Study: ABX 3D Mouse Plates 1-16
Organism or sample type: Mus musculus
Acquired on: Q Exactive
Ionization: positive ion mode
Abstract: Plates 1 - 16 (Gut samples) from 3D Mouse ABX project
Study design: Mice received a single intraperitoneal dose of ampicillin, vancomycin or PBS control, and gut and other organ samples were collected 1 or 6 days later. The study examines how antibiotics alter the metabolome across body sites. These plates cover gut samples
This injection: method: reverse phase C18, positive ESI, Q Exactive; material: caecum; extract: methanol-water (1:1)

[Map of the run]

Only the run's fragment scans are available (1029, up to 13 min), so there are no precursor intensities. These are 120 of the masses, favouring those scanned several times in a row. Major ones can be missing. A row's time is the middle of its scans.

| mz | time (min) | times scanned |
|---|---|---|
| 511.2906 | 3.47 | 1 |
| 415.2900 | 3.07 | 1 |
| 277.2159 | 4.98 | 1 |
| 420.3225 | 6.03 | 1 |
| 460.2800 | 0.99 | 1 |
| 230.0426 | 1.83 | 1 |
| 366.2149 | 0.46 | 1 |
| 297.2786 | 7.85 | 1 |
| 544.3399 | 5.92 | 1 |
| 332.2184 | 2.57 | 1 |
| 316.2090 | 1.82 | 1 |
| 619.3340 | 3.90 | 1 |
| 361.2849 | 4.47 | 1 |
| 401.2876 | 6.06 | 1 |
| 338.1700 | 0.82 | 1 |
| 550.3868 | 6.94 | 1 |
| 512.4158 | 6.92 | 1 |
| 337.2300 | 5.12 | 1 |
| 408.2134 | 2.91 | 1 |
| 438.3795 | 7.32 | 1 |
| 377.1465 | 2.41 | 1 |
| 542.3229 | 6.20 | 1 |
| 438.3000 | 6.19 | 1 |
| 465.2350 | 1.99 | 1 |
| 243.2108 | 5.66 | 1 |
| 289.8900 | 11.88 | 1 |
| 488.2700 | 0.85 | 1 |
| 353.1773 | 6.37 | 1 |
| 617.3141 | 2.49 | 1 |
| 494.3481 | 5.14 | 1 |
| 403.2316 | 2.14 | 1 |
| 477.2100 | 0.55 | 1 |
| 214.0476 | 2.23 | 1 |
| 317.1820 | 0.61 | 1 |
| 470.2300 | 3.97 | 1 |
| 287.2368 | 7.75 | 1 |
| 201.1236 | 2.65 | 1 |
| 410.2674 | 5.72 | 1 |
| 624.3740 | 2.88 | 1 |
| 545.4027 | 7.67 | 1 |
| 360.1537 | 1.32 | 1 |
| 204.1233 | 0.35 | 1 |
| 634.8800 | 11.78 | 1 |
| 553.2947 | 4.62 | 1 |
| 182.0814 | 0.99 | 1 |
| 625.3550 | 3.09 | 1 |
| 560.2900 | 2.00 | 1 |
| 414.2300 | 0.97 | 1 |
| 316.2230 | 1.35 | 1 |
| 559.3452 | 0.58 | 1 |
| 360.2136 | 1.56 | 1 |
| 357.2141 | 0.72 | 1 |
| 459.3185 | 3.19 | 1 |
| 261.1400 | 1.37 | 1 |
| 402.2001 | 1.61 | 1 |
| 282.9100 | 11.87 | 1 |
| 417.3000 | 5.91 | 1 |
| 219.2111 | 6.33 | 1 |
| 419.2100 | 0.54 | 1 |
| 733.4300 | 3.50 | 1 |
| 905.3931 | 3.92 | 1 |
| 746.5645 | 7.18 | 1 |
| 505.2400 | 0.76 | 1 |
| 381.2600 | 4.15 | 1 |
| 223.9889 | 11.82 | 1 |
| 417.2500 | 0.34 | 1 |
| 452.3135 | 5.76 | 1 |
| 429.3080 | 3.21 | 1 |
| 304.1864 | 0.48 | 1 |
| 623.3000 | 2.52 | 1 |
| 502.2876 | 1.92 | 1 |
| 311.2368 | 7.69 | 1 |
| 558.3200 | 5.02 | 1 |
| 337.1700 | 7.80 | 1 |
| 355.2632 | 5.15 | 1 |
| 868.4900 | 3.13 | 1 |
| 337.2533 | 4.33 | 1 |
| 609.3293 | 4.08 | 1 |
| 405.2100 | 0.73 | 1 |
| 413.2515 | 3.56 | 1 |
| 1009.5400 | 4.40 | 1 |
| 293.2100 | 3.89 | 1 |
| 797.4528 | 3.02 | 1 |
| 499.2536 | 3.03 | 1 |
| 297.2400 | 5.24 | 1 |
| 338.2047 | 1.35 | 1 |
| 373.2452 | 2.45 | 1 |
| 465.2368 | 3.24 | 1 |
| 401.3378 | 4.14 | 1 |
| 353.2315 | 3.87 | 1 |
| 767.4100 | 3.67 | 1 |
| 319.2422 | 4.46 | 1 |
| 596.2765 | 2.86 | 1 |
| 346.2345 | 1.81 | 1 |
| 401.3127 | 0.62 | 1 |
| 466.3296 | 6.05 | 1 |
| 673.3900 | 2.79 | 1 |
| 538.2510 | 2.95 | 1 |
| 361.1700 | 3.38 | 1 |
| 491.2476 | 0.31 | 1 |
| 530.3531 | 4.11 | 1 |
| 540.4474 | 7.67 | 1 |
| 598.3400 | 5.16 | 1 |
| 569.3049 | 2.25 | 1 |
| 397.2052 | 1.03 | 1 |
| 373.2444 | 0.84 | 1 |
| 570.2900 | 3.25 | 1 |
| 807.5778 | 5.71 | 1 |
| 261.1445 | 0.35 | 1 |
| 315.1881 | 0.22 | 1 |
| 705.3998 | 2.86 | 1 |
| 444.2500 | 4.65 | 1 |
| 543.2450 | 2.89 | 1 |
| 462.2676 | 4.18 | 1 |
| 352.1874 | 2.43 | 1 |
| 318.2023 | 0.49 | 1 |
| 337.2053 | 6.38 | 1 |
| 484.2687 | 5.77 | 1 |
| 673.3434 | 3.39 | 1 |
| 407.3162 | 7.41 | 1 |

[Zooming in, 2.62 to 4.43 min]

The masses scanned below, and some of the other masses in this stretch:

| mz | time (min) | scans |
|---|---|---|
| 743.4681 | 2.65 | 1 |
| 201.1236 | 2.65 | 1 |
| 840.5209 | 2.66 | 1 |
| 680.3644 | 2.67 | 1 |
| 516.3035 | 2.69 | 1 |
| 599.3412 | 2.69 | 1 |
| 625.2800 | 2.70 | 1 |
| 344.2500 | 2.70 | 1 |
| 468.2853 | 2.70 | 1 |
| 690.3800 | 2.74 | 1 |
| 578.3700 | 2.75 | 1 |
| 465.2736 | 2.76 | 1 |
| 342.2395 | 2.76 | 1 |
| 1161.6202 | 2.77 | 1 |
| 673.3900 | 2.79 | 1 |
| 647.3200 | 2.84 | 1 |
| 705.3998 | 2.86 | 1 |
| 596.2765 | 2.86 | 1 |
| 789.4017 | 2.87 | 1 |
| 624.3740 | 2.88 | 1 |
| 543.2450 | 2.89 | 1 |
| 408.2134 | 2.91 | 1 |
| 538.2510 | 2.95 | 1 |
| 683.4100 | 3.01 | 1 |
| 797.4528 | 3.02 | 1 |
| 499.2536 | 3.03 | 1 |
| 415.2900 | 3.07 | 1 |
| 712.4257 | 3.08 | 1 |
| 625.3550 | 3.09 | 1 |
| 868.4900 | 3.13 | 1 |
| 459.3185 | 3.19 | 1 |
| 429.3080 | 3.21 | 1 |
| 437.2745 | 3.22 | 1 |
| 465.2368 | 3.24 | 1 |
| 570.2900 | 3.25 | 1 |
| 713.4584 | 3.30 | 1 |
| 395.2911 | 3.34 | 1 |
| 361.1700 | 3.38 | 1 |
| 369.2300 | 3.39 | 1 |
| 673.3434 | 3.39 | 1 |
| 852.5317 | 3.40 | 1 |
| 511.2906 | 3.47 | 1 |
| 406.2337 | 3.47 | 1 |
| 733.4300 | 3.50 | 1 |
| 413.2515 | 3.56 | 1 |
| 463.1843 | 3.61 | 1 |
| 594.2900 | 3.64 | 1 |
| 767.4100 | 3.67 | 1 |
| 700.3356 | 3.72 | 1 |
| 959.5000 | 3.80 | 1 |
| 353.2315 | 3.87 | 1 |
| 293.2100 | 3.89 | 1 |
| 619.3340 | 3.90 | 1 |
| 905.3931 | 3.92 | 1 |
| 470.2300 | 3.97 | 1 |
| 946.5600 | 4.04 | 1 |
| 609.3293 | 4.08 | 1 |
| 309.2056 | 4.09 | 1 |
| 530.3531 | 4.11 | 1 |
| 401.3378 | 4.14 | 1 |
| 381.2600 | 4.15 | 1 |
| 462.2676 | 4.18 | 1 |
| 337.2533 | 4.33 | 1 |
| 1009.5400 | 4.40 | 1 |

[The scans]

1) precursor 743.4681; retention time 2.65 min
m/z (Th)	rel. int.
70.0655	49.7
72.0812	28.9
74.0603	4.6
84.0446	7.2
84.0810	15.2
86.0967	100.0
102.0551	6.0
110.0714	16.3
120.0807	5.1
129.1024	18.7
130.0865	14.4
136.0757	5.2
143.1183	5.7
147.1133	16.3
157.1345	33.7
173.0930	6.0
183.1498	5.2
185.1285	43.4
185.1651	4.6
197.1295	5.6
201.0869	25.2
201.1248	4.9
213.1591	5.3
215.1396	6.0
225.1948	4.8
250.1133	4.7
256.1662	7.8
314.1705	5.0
Best ion formula, uncertain: C34H63N8O10+. Confidence 0.55.
Assigned peaks:
70.0655 C4H8N+
72.0812 C4H10N+
74.0603 C3H8NO+
84.0446 C4H6NO+
84.0810 C5H10N+
86.0967 C5H12N+
102.0551 C4H8NO2+
110.0714 C5H8N3+
120.0807 C8H10N+
130.0865 C6H12NO2+
136.0757 C8H10NO+
143.1183 C7H15N2O+
147.1133 C6H15N2O2+
157.1345 C8H17N2O+
173.0930 C7H13N2O3+
183.1498 C10H19N2O+
185.1285 C9H17N2O2+
185.1651 C10H21N2O+
197.1295 C10H17N2O2+
201.0869 C8H13N2O4+
215.1396 C10H19N2O3+
256.1662 C12H22N3O3+

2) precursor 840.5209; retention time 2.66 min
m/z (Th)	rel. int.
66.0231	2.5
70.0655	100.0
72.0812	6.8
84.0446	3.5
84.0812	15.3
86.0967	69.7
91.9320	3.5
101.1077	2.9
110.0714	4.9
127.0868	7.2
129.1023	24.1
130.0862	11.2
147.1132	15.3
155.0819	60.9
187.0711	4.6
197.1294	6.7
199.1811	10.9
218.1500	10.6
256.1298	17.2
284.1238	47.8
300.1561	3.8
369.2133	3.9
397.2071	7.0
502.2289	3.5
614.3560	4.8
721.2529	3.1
Ion C39H70N9O11+, likely [M+H]+ of C39H69N9O11; structure open. Confidence 0.74.
Assigned peaks:
70.0655 C4H8N+
72.0812 C4H10N+
84.0812 C5H10N+
86.0967 C5H12N+
110.0714 C5H8N3+
127.0868 C6H11N2O+
130.0862 C6H12NO2+
147.1132 C6H15N2O2+
155.0819 C7H11N2O2+
187.0711 C7H11N2O4+
197.1294 C10H17N2O2+
199.1811 C11H23N2O+
218.1500 C9H20N3O3+
256.1298 C11H18N3O4+
284.1238 C12H18N3O5+
397.2071 C17H33O10+
614.3560 C31H52NO11+

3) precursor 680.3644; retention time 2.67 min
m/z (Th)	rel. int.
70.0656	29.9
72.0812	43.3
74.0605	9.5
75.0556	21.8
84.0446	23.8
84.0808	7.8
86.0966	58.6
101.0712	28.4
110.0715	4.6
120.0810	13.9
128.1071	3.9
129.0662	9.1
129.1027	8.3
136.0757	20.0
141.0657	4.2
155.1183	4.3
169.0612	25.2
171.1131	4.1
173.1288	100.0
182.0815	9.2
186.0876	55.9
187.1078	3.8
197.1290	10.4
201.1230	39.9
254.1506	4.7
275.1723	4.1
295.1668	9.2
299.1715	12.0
Best ion formula, uncertain: C31H50N7O10+. Confidence 0.69.
Assigned peaks:
70.0656 C4H8N+
72.0812 C4H10N+
74.0605 C3H8NO+
75.0556 C2H7N2O+
84.0446 C4H6NO+
84.0808 C5H10N+
86.0966 C5H12N+
101.0712 C4H9N2O+
110.0715 C5H8N3+
120.0810 C8H10N+
129.0662 C5H9N2O2+
136.0757 C8H10NO+
141.0657 C6H9N2O2+
155.1183 C8H15N2O+
169.0612 C7H9N2O3+
171.1131 C8H15N2O2+
173.1288 C8H17N2O2+
182.0815 C9H12NO3+
186.0876 C7H12N3O3+
197.1290 C10H17N2O2+
201.1230 C9H17N2O3+
254.1506 C12H20N3O3+
275.1723 C11H23N4O4+

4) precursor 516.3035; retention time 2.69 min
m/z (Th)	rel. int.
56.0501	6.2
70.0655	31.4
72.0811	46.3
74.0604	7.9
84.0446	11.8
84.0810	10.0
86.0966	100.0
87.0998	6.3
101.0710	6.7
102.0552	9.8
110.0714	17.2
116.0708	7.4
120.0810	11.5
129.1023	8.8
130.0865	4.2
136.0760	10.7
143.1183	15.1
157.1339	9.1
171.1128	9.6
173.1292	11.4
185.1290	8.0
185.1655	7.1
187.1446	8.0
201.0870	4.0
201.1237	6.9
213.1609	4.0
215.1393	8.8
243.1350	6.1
Ion C23H42N5O8+, likely [M+H]+ of C23H41N5O8; structure open. Confidence 0.88.
Assigned peaks:
56.0501 C3H6N+
70.0655 C4H8N+
72.0811 C4H10N+
74.0604 C3H8NO+
84.0446 C4H6NO+
84.0810 C5H10N+
86.0966 C5H12N+
101.0710 C4H9N2O+
102.0552 C4H8NO2+
110.0714 C5H8N3+
116.0708 C5H10NO2+
120.0810 C8H10N+
130.0865 C6H12NO2+
136.0760 C8H10NO+
143.1183 C7H15N2O+
157.1339 C8H17N2O+
171.1128 C8H15N2O2+
173.1292 C8H17N2O2+
185.1290 C9H17N2O2+
185.1655 C10H21N2O+
187.1446 C9H19N2O2+
201.1237 C9H17N2O3+
213.1609 C11H21N2O2+
215.1393 C10H19N2O3+
243.1350 C11H19N2O4+

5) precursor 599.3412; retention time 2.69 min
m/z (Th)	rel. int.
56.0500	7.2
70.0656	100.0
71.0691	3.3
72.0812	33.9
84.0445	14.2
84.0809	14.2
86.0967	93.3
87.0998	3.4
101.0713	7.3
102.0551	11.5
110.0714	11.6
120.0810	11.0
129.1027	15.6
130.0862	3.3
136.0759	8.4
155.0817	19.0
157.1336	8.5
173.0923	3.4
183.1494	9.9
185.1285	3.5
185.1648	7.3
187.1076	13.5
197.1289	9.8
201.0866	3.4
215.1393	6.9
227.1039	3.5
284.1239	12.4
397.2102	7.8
Best ion formula, uncertain: C27H47N6O9+. Confidence 0.71.
Assigned peaks:
56.0500 C3H6N+
70.0656 C4H8N+
72.0812 C4H10N+
84.0445 C4H6NO+
84.0809 C5H10N+
86.0967 C5H12N+
101.0713 C4H9N2O+
102.0551 C4H8NO2+
110.0714 C5H8N3+
120.0810 C8H10N+
136.0759 C8H10NO+
155.0817 C7H11N2O2+
157.1336 C8H17N2O+
183.1494 C10H19N2O+
185.1648 C10H21N2O+
187.1076 C8H15N2O3+
197.1289 C10H17N2O2+
215.1393 C10H19N2O3+
284.1239 C12H18N3O5+

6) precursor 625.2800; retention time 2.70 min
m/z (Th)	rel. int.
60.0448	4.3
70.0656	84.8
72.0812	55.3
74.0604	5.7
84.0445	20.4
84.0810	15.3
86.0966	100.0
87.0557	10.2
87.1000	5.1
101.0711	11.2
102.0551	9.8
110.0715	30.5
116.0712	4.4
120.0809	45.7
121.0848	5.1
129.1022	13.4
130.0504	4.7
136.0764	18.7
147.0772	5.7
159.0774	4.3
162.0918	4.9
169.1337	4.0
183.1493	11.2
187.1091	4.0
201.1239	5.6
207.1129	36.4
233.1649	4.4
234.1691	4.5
Best ion formula, uncertain: C27H41N6O11+. Confidence 0.53.
Assigned peaks:
60.0448 C2H6NO+
70.0656 C4H8N+
72.0812 C4H10N+
74.0604 C3H8NO+
84.0445 C4H6NO+
84.0810 C5H10N+
86.0966 C5H12N+
87.0557 C3H7N2O+
101.0711 C4H9N2O+
102.0551 C4H8NO2+
110.0715 C5H8N3+
116.0712 C5H10NO2+
120.0809 C8H10N+
130.0504 C5H8NO3+
136.0764 C8H10NO+
147.0772 C5H11N2O3+
159.0774 C6H11N2O3+
162.0918 C10H12NO+
183.1493 C10H19N2O+
201.1239 C9H17N2O3+
207.1129 C11H15N2O2+
233.1649 C14H21N2O+

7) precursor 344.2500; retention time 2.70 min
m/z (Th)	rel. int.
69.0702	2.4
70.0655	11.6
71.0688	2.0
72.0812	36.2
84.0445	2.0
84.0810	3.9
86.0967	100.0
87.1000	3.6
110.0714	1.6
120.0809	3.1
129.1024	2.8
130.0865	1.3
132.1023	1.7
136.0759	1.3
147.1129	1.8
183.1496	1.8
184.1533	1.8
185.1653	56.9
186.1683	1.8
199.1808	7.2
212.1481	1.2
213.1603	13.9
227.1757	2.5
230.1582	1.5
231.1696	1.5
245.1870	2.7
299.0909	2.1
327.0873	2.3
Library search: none. No formula scored well. Small ions: 86.0967 C5H12N+, 72.0812 C4H10N+, 70.0655 C4H8N+.

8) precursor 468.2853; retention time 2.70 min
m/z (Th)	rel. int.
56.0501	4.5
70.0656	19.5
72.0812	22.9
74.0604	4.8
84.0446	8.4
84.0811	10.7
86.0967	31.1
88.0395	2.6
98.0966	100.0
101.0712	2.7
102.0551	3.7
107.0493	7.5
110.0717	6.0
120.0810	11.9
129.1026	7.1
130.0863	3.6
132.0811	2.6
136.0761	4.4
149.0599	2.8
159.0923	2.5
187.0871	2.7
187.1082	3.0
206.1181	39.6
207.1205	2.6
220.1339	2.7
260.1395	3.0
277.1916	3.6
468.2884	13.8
Best ion formula, uncertain: C27H38N3O4+. Confidence 0.56.
Assigned peaks:
56.0501 C3H6N+
70.0656 C4H8N+
72.0812 C4H10N+
74.0604 C3H8NO+
84.0446 C4H6NO+
84.0811 C5H10N+
86.0967 C5H12N+
98.0966 C6H12N+
107.0493 C7H7O+
110.0717 C5H8N3+
120.0810 C8H10N+
136.0761 C8H10NO+
206.1181 C12H16NO2+
468.2884 C27H38N3O4+ precursor

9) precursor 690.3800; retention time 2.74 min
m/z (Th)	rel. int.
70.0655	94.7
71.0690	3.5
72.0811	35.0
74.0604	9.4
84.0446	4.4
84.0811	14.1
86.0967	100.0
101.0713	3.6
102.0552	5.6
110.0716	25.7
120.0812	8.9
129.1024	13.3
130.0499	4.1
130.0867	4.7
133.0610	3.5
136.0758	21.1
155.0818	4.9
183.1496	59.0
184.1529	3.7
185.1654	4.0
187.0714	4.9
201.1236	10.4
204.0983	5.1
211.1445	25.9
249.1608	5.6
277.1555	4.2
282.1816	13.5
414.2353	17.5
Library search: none. No formula scored well. Small ions: 136.0758 C8H10NO+, 120.0812 C8H10N+, 110.0716 C5H8N3+, 102.0552 C4H8NO2+, 86.0967 C5H12N+, 84.0811 C5H10N+, 74.0604 C3H8NO+, 72.0811 C4H10N+, 70.0655 C4H8N+.

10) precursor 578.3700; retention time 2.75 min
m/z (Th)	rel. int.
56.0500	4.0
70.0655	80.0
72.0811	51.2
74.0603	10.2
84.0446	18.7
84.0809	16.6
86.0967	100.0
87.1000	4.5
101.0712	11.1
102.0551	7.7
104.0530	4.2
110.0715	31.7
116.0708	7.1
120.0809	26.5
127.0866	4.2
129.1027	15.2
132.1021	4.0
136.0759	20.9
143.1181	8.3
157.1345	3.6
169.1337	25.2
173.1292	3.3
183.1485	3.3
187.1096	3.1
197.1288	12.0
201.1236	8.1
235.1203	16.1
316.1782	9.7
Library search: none. Candidate ion formulas, none certain: C33H48N5O4+, score 0.22. Small ions: 169.1337 C9H17N2O+, 143.1181 C7H15N2O+, 136.0759 C8H10NO+, 120.0809 C8H10N+, 116.0708 C5H10NO2+, 110.0715 C5H8N3+, 102.0551 C4H8NO2+, 101.0712 C4H9N2O+, 86.0967 C5H12N+, 84.0809 C5H10N+, 84.0446 C4H6NO+, 74.0603 C3H8NO+, 72.0811 C4H10N+, 70.0655 C4H8N+.

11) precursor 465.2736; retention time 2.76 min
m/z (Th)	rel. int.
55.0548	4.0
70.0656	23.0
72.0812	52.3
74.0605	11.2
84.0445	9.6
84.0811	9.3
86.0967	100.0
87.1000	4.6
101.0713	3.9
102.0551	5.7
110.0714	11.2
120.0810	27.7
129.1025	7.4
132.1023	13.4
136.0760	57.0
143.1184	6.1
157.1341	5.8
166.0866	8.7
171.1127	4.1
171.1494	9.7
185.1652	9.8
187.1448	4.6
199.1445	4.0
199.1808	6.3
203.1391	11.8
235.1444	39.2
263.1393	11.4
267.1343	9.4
Best ion formula, uncertain: C23H37N4O6+. Confidence 0.71.
Assigned peaks:
70.0656 C4H8N+
72.0812 C4H10N+
74.0605 C3H8NO+
84.0445 C4H6NO+
84.0811 C5H10N+
86.0967 C5H12N+
102.0551 C4H8NO2+
110.0714 C5H8N3+
120.0810 C8H10N+
132.1023 C6H14NO2+
136.0760 C8H10NO+
143.1184 C7H15N2O+
157.1341 C8H17N2O+
166.0866 C9H12NO2+
171.1127 C8H15N2O2+
171.1494 C9H19N2O+
185.1652 C10H21N2O+
187.1448 C9H19N2O2+
199.1808 C11H23N2O+
203.1391 C9H19N2O3+
235.1444 C13H19N2O2+
263.1393 C14H19N2O3+
267.1343 C13H19N2O4+

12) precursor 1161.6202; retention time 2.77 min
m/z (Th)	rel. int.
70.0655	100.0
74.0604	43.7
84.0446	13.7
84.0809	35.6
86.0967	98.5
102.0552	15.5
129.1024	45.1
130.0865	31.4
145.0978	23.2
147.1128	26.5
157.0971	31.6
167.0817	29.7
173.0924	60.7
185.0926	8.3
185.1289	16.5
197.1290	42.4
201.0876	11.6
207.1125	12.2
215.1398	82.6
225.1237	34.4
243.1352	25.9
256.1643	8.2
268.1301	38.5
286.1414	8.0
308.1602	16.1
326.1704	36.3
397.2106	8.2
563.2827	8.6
Best ion formula, uncertain: C50H89N12O17S+. Confidence 0.53.
Assigned peaks:
70.0655 C4H8N+
74.0604 C3H8NO+
84.0446 C4H6NO+
84.0809 C5H10N+
86.0967 C5H12N+
102.0552 C4H8NO2+
130.0865 C6H12NO2+
145.0978 C6H13N2O2+
147.1128 C6H15N2O2+
157.0971 C7H13N2O2+
173.0924 C7H13N2O3+
185.1289 C9H17N2O2+
207.1125 C11H15N2O2+
215.1398 C10H19N2O3+
308.1602 C15H22N3O4+

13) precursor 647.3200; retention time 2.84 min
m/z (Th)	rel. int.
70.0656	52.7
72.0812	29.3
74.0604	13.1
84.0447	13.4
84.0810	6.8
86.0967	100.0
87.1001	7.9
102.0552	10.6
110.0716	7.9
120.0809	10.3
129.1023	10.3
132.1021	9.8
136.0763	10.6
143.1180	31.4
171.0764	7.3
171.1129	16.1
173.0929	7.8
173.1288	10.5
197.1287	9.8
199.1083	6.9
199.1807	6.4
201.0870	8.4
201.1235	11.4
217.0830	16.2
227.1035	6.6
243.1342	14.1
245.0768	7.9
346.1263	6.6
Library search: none. No formula scored well. Small ions: 173.1288 C8H17N2O2+, 173.0929 C7H13N2O3+, 171.1129 C8H15N2O2+, 171.0764 C7H11N2O3+, 143.1180 C7H15N2O+, 136.0763 C8H10NO+, 132.1021 C6H14NO2+, 120.0809 C8H10N+, 110.0716 C5H8N3+, 102.0552 C4H8NO2+, 86.0967 C5H12N+, 84.0810 C5H10N+, 84.0447 C4H6NO+, 74.0604 C3H8NO+, 72.0812 C4H10N+, 70.0656 C4H8N+.

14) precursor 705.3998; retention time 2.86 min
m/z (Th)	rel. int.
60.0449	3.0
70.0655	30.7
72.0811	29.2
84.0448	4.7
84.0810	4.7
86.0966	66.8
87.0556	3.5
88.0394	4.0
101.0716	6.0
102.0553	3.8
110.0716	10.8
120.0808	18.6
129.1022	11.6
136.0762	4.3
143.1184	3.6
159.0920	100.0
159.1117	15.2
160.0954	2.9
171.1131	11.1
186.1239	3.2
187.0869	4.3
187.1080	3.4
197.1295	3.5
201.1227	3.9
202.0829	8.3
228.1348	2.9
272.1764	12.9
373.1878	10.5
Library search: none. No formula scored well. Small ions: 171.1131 C8H15N2O2+, 159.0920 C10H11N2+, 120.0808 C8H10N+, 110.0716 C5H8N3+, 101.0716 C4H9N2O+, 86.0966 C5H12N+, 72.0811 C4H10N+, 70.0655 C4H8N+.

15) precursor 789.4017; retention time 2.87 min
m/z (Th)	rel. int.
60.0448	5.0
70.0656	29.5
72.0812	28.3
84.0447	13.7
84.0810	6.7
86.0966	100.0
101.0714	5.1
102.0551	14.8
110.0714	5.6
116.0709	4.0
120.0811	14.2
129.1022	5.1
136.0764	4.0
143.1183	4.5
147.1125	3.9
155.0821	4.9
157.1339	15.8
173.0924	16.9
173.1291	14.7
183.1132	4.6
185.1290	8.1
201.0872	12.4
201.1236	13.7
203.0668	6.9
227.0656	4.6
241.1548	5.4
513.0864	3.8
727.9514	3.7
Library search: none. No formula scored well. Small ions: 173.1291 C8H17N2O2+, 173.0924 C7H13N2O3+, 157.1339 C8H17N2O+, 120.0811 C8H10N+, 110.0714 C5H8N3+, 102.0551 C4H8NO2+, 101.0714 C4H9N2O+, 86.0966 C5H12N+, 84.0810 C5H10N+, 84.0447 C4H6NO+, 72.0812 C4H10N+, 70.0656 C4H8N+, 60.0448 C2H6NO+.

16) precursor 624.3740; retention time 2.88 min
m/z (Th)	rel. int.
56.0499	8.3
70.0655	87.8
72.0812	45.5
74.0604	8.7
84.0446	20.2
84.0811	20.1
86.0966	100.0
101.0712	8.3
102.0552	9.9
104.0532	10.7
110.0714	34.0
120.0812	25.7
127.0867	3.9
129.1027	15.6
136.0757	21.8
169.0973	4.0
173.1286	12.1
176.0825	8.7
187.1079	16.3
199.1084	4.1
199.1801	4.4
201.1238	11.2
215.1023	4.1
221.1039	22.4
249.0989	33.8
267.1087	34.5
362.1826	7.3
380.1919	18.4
Ion C29H50N7O8+, likely [M+H]+ of C29H49N7O8; structure open. Confidence 0.87.
Assigned peaks:
56.0499 C3H6N+
70.0655 C4H8N+
72.0812 C4H10N+
74.0604 C3H8NO+
84.0446 C4H6NO+
84.0811 C5H10N+
86.0966 C5H12N+
101.0712 C4H9N2O+
102.0552 C4H8NO2+
110.0714 C5H8N3+
120.0812 C8H10N+
136.0757 C8H10NO+
173.1286 C8H17N2O2+
176.0825 C9H10N3O+
187.1079 C8H15N2O3+
199.1084 C9H15N2O3+
199.1801 C11H23N2O+
201.1238 C9H17N2O3+
215.1023 C9H15N2O4+
221.1039 C10H13N4O2+
249.0989 C11H13N4O3+

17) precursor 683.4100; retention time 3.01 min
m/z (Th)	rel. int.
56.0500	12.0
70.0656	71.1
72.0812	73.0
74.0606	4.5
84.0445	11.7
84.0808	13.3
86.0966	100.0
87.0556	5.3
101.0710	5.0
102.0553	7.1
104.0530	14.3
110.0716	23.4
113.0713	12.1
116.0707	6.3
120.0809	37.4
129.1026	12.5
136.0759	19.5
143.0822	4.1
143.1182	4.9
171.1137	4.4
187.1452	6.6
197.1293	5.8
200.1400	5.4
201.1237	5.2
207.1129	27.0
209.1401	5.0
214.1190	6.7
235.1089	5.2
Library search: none. No formula scored well. Small ions: 136.0759 C8H10NO+, 120.0809 C8H10N+, 116.0707 C5H10NO2+, 113.0713 C5H9N2O+, 110.0716 C5H8N3+, 102.0553 C4H8NO2+, 87.0556 C3H7N2O+, 86.0966 C5H12N+, 84.0808 C5H10N+, 84.0445 C4H6NO+, 72.0812 C4H10N+, 70.0656 C4H8N+, 56.0500 C3H6N+.

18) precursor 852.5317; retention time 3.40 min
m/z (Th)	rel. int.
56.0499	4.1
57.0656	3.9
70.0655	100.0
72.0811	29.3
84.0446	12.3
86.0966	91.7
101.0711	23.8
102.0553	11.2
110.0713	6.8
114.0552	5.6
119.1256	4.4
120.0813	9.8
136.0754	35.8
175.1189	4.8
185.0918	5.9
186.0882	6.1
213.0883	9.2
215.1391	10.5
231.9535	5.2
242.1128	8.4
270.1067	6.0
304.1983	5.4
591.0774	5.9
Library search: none. No formula scored well. Small ions: 120.0813 C8H10N+, 114.0552 C5H8NO2+, 110.0713 C5H8N3+, 102.0553 C4H8NO2+, 101.0711 C4H9N2O+, 86.0966 C5H12N+, 84.0446 C4H6NO+, 72.0811 C4H10N+, 70.0655 C4H8N+.

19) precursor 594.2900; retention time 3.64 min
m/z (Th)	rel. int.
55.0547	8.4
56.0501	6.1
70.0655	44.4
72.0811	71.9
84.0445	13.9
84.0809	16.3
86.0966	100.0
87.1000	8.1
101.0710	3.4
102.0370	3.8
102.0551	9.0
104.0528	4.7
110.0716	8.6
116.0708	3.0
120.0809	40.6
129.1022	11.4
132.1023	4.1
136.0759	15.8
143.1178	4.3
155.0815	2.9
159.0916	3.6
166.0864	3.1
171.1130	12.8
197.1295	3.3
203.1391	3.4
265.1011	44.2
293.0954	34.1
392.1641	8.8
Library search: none. No formula scored well. Small ions: 171.1130 C8H15N2O2+, 136.0759 C8H10NO+, 120.0809 C8H10N+, 110.0716 C5H8N3+, 102.0551 C4H8NO2+, 86.0966 C5H12N+, 84.0809 C5H10N+, 84.0445 C4H6NO+, 72.0811 C4H10N+, 70.0655 C4H8N+, 56.0501 C3H6N+, 55.0547 C4H7+.

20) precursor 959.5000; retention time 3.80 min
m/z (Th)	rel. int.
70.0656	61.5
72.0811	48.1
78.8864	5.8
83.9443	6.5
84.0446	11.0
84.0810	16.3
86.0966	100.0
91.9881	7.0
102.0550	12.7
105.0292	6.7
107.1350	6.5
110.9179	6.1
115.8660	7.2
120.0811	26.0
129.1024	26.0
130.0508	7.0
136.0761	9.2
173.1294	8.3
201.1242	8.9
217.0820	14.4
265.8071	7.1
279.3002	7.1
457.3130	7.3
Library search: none. No formula scored well. Small ions: 136.0761 C8H10NO+, 120.0811 C8H10N+, 102.0550 C4H8NO2+, 86.0966 C5H12N+, 84.0810 C5H10N+, 84.0446 C4H6NO+, 72.0811 C4H10N+, 70.0656 C4H8N+.

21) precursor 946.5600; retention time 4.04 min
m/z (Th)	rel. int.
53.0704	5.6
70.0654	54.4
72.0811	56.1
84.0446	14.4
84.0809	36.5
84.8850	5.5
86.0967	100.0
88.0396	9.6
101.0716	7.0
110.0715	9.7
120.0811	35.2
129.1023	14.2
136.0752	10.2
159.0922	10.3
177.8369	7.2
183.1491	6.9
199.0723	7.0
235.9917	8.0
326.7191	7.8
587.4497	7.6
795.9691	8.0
Ion C46H76N9O12+, likely [2M+NH4]+ of C23H36N4O6; structure open. Another ion of the same compound would help confirm this. Confidence 0.76.
Assigned peaks:
70.0654 C4H8N+
72.0811 C4H10N+
84.0446 C4H6NO+
84.0809 C5H10N+
86.0967 C5H12N+
88.0396 C3H6NO2+
101.0716 C4H9N2O+
110.0715 C5H8N3+
120.0811 C8H10N+
136.0752 C8H10NO+
159.0922 C10H11N2+
183.1491 C10H19N2O+
587.4497 C29H59N6O6+

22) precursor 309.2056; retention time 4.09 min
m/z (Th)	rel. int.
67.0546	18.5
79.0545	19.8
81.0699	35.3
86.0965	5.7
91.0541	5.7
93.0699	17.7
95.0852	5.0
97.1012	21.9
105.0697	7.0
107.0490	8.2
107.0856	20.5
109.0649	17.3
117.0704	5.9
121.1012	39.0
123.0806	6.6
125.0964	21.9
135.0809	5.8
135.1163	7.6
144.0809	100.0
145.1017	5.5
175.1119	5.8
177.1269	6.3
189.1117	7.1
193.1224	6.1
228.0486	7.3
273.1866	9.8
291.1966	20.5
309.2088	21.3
Composition C18H29O4+; not identified further. Confidence 1.00.
Assigned peaks:
67.0546 C5H7+
79.0545 C6H7+
81.0699 C6H9+
91.0541 C7H7+
93.0699 C7H9+
95.0852 C7H11+
97.1012 C7H13+
105.0697 C8H9+
107.0490 C7H7O+
107.0856 C8H11+
109.0649 C7H9O+
117.0704 C9H9+
121.1012 C9H13+
123.0806 C8H11O+
125.0964 C8H13O+
135.0809 C9H11O+
135.1163 C10H15+
145.1017 C11H13+
175.1119 C12H15O+
177.1269 C12H17O+
189.1117 C9H17O4+
193.1224 C12H17O2+
291.1966 C18H27O3+
309.2088 C18H29O4+ precursor

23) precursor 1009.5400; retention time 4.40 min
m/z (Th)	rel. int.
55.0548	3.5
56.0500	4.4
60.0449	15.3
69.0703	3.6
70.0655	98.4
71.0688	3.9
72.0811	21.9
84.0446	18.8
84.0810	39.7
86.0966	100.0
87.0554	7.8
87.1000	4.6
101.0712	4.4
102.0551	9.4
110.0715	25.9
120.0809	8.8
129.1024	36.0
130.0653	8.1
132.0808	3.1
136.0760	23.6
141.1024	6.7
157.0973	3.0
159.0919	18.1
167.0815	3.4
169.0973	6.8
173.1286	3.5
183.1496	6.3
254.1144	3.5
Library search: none. No formula scored well. Small ions: 169.0973 C8H13N2O2+, 159.0919 C10H11N2+, 141.1024 C7H13N2O+, 136.0760 C8H10NO+, 130.0653 C9H8N+, 120.0809 C8H10N+, 110.0715 C5H8N3+, 102.0551 C4H8NO2+, 87.0554 C3H7N2O+, 86.0966 C5H12N+, 84.0810 C5H10N+, 84.0446 C4H6NO+, 72.0811 C4H10N+, 70.0655 C4H8N+, 60.0449 C2H6NO+.

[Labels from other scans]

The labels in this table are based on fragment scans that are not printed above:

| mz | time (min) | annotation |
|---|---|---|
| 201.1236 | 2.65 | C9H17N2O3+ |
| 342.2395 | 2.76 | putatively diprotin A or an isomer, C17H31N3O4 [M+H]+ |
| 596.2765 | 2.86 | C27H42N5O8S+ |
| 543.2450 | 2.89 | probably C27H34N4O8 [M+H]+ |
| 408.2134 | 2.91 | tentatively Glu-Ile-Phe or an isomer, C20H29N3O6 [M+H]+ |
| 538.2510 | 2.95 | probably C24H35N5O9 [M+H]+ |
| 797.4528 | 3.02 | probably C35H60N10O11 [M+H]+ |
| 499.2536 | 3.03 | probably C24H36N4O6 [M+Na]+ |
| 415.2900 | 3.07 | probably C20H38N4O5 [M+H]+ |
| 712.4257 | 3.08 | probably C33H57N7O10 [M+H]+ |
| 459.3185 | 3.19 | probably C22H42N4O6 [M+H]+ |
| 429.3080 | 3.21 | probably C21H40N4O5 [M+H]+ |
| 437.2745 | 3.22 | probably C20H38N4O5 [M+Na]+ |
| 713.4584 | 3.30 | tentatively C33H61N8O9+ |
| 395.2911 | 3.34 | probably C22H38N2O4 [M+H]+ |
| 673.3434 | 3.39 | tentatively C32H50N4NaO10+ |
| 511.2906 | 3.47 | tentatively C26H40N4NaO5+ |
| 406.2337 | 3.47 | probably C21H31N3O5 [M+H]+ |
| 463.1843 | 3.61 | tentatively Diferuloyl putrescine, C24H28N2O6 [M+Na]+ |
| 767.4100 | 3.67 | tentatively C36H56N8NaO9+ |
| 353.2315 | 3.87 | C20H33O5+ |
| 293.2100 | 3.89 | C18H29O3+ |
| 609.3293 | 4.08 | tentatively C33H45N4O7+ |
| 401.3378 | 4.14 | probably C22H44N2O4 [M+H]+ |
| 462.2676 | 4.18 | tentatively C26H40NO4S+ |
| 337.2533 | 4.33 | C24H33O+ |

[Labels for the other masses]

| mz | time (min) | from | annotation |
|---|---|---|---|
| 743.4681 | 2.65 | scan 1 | tentatively C34H63N8O10+ |
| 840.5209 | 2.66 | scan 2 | probably C39H69N9O11 [M+H]+ |
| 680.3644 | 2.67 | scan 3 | tentatively C31H50N7O10+ |
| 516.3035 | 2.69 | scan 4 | probably C23H41N5O8 [M+H]+ |
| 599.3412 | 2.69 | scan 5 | tentatively C27H47N6O9+ |
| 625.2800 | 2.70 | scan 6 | tentatively C27H41N6O11+ |
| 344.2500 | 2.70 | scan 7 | unknown |
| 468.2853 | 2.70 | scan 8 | tentatively C27H38N3O4+ |
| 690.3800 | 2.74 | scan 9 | unknown |
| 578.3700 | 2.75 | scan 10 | unknown |
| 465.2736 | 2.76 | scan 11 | tentatively C23H37N4O6+ |
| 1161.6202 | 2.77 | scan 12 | tentatively C50H89N12O17S+ |
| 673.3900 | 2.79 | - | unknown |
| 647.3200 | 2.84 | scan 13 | unknown |
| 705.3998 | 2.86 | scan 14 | unknown |
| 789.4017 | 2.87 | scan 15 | unknown |
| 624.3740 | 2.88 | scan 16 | probably C29H49N7O8 [M+H]+ |
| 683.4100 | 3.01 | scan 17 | unknown |
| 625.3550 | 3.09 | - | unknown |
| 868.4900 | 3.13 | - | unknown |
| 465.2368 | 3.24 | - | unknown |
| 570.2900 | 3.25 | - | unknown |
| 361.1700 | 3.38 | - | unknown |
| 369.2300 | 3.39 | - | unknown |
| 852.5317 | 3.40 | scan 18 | unknown |
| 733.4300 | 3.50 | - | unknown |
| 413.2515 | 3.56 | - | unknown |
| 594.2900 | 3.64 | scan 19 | unknown |
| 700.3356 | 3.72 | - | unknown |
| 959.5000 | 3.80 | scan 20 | unknown |
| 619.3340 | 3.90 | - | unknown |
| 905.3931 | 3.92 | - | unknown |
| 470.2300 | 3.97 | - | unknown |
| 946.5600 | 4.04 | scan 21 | probably C23H36N4O6 [2M+NH4]+ |
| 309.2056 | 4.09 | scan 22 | C18H29O4+ |
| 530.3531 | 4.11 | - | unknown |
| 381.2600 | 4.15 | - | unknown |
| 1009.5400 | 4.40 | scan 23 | unknown |